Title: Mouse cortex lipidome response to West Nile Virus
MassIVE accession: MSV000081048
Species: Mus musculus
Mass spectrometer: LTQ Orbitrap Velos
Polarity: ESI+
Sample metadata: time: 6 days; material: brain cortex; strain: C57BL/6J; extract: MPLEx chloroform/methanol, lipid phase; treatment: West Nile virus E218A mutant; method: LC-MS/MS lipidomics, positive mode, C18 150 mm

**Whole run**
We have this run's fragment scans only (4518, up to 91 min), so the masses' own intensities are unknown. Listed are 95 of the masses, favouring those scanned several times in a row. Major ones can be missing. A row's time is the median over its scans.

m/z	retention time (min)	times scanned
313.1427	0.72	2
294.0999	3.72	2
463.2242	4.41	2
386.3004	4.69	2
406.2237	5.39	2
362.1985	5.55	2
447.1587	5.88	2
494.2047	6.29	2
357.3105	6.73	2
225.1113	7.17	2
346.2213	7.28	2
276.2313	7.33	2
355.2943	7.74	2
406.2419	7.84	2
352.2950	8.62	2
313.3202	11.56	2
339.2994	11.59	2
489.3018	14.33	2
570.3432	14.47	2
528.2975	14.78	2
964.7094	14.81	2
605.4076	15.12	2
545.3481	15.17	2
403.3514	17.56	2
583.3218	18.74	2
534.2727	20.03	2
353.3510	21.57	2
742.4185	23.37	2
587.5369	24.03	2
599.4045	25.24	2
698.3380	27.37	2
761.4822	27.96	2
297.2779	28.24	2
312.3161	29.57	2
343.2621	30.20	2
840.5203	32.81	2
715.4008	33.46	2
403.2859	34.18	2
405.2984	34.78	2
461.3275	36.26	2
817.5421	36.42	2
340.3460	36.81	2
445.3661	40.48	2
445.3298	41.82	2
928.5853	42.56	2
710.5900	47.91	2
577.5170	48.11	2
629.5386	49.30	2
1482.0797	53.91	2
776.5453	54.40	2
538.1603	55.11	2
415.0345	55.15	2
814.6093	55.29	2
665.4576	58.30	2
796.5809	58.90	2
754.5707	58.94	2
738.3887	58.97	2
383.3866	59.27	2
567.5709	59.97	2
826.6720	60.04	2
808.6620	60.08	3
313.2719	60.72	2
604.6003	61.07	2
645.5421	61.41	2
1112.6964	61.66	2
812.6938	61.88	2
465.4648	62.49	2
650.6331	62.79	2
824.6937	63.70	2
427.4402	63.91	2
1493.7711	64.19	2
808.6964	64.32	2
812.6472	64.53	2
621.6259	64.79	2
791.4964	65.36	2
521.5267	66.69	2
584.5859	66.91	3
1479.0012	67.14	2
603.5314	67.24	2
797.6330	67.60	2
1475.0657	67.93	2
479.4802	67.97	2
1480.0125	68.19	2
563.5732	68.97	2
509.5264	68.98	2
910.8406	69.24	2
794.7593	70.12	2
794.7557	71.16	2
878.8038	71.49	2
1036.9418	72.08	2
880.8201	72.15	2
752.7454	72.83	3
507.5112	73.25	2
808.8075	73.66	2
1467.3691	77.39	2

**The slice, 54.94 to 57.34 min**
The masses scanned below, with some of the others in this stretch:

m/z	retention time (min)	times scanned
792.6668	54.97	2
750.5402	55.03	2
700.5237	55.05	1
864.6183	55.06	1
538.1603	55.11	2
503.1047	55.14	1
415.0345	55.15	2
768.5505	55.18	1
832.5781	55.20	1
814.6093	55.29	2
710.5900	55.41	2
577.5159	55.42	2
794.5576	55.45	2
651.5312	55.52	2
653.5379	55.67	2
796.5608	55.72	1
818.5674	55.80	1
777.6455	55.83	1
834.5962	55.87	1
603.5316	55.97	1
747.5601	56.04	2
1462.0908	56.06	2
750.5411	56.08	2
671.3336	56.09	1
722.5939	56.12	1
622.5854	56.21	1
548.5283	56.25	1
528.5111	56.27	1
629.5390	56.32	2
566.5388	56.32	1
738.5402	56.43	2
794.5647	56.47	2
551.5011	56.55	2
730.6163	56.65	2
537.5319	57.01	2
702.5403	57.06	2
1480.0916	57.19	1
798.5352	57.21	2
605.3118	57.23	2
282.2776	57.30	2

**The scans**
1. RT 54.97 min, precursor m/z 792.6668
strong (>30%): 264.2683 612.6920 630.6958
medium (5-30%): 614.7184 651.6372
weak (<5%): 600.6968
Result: Best ion formula, uncertain: C48H90NO7+. Much of the strong signal is not assigned to this ion.

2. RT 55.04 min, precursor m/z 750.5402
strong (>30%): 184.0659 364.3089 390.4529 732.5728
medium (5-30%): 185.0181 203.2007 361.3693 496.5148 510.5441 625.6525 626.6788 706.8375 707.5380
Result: Ion formula C43H77NO7P+; adduct and structure open. This scan alone may not settle the call.

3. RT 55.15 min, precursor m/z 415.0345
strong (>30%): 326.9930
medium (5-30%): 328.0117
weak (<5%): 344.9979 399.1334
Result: Likely inorganic or metal-containing ion. This scan alone may not settle the call.

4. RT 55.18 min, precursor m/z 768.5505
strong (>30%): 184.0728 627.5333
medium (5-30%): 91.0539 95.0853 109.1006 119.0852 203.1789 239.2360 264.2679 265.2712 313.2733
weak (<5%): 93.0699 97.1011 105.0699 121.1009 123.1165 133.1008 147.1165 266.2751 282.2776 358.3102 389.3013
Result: Ion formula C43H79NO8P+; adduct and structure open.
Peak formulas, by exact mass: 91.0539 = C7H7+; 95.0853 = C7H11+; 105.0699 = C8H9+; 109.1006 = C8H13+; 119.0852 = C9H11+; 123.1165 = C9H15+; 184.0728 = C5H15NO4P+; 203.1789 = C15H23+; 239.2360 = C16H31O+; 264.2679 = C18H34N+; 313.2733 = C19H37O3+; 358.3102 = C24H40NO+; 627.5333 = C41H71O4+

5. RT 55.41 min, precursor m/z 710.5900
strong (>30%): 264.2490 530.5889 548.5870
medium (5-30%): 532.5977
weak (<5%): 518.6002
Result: Best ion formula, uncertain: C42H80NO7+. This scan alone may not settle the call.

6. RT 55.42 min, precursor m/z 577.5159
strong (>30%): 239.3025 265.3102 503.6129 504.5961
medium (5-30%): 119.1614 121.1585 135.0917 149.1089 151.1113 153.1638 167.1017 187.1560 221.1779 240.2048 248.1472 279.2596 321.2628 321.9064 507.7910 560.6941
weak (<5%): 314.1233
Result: Ion formula C37H69O4+; adduct and structure open. This scan alone may not settle the call.

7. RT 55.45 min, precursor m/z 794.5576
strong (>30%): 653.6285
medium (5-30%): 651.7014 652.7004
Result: Best ion formula, uncertain: C45H79NO8P+. The selected precursor is its M+2 isotope peak.

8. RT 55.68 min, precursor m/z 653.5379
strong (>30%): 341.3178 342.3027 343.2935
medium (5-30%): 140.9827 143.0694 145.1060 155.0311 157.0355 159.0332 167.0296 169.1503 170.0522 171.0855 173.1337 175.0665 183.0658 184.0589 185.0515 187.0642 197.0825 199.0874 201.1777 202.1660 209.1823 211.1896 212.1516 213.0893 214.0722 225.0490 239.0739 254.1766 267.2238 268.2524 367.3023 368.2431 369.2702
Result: Best ion formula, uncertain: C43H71O4+. The selected precursor is its M+2 isotope peak.

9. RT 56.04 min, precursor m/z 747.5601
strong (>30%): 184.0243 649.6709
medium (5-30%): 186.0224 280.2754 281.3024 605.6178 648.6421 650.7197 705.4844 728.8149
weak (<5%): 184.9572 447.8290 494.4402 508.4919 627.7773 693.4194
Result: Best ion formula, uncertain: C40H80N2O8P+. This scan alone may not settle the call.

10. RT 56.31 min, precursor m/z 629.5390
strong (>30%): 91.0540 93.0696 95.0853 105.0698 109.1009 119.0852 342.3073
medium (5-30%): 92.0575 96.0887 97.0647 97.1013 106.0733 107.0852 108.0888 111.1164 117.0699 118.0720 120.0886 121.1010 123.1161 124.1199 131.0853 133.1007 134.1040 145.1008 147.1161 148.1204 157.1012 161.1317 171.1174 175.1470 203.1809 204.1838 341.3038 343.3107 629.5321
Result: By mass alone: 161.1317 C12H17+, 157.1012 C12H13+, 147.1161 C11H15+, 145.1008 C11H13+, 133.1007 C10H13+, 131.0853 C10H11+, 123.1161 C9H15+, 121.1010 C9H13+, 119.0852 C9H11+, 117.0699 C9H9+, 111.1164 C8H15+, 109.1009 C8H13+, 107.0852 C8H11+, 105.0698 C8H9+, 97.1013 C7H13+, 97.0647 C6H9O+, 95.0853 C7H11+, 93.0696 C7H9+, 91.0540 C7H7+. Commonly read as 91.0540 (benzyl or tropylium), though other structures fit.

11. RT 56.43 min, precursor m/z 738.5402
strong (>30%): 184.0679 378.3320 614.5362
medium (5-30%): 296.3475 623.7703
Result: Ion formula C42H77NO7P+; adduct and structure open. This scan alone may not settle the call.

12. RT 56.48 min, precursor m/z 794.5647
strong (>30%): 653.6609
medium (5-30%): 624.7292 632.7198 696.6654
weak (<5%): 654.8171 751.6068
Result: Ion formula C45H81NO8P+; adduct and structure open. This scan alone may not settle the call. Much of the strong signal is not assigned to this ion.

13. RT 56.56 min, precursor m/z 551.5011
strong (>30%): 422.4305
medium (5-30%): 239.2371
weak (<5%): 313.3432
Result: Best ion formula, uncertain: C35H67O4+.

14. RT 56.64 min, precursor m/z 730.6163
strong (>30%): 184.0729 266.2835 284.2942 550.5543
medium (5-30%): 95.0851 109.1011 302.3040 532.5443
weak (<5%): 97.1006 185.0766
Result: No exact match. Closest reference: HexCer 34:0;O2 ([M+H]+ 702.5878), shifted by +28.0313 (+C2H4). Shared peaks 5, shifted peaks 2. Formula C42H83NO8, [M+H]+. Most simply C2H4 more (chain two carbons longer, or two methyls), position undetermined. The scaffold is a hypothesis.
Peak formulas, by exact mass: 95.0851 = C7H11+; 266.2835 = C18H36N+; 284.2942 = C18H38NO+; 302.3040 = C18H40NO2+; 532.5443 = C36H70NO+; 550.5543 = C36H72NO2+

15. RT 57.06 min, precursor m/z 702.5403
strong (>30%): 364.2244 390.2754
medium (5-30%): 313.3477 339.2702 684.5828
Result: Tentatively the lipid PE O-34:2 (C39H76NO7P, [M+H]+).
Peak formulas, by exact mass: 364.2244 = C17H35NO5P+; 390.2754 = C20H41NO4P+

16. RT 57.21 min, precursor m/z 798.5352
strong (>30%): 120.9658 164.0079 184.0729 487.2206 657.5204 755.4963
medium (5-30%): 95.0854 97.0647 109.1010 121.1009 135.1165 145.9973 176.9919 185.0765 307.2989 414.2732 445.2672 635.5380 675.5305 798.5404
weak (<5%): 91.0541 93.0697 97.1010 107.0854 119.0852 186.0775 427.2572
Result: Ion formula C45H78NNaO7P+; adduct and structure open.
Peak formulas, by exact mass: 93.0697 = C7H9+; 95.0854 = C7H11+; 97.0647 = C6H9O+; 107.0854 = C8H11+; 109.1010 = C8H13+; 121.1009 = C9H13+; 135.1165 = C10H15+; 145.9973 = C2H6NNaO3P+; 164.0079 = C2H8NNaO4P+; 176.9919 = C3H7NaO5P+; 307.2989 = C21H39O+; 414.2732 = C20H42NNaO4P+; 427.2572 = C21H41NaO5P+; 445.2672 = C21H43NaO6P+; 487.2206 = C25H37NaO6P+; 657.5204 = C43H70NaO3+; 755.4963 = C43H73NaO7P+ (loss of C2H5N); 798.5404 = precursor

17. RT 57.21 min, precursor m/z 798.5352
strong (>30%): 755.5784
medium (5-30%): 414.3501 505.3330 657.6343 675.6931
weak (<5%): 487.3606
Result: Ion formula C45H78NNaO7P+; adduct and structure open. This scan alone may not settle the call. Much of the strong signal is not assigned to this ion.

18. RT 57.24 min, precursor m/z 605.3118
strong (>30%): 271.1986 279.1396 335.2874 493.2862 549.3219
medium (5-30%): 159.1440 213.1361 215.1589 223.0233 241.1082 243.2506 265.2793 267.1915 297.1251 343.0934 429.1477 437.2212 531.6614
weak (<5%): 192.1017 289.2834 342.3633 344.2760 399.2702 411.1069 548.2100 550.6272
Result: Ion formula C33H51O6P2+; adduct and structure open. This scan alone may not settle the call.

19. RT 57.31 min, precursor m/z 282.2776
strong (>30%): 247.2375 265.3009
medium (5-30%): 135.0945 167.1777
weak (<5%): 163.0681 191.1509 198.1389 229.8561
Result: Ion formula C18H36NO+; adduct and structure open. This scan alone may not settle the call. Much of the strong signal is not assigned to this ion.

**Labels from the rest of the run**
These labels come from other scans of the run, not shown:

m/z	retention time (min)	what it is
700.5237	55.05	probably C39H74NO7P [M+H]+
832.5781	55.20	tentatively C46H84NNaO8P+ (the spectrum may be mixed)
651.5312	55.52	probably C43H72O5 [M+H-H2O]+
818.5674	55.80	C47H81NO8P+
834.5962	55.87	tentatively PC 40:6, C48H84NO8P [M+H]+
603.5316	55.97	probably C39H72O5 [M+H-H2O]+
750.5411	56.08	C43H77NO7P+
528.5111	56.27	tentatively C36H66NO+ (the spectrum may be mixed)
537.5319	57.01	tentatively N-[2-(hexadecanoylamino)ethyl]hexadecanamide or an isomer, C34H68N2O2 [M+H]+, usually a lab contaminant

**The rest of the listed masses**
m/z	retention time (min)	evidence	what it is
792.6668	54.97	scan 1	tentatively C48H90NO7+ (the spectrum may be mixed)
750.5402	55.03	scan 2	probably C43H77NO7P+
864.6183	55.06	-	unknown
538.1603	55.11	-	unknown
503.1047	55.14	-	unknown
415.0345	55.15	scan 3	probably an inorganic or metal-containing ion
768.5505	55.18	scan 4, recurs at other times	C43H79NO8P+ (perhaps background, or a peak's tail)
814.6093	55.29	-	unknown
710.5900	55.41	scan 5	tentatively C42H80NO7+
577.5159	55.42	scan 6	probably C37H69O4+
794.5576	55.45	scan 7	perhaps an isotope peak of C45H79NO8P+
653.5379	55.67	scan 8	perhaps an isotope peak of C43H71O4+
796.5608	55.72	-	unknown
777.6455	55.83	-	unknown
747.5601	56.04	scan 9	tentatively C40H80N2O8P+
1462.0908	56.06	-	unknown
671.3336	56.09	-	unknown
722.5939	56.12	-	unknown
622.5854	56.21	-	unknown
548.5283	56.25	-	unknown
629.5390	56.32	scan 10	unknown
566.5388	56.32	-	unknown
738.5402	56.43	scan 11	probably C42H77NO7P+
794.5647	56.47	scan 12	probably C45H81NO8P+ (the spectrum may be mixed)
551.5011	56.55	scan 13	tentatively C35H67O4+
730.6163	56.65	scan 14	probably C42H83NO8 [M+H]+
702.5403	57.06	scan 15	tentatively PE O-34:2, C39H76NO7P [M+H]+
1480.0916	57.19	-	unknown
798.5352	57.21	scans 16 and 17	C45H78NNaO7P+
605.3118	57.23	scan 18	probably C33H51O6P2+
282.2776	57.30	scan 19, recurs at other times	probably C18H36NO+ (the spectrum may be mixed) (perhaps background, or a peak's tail)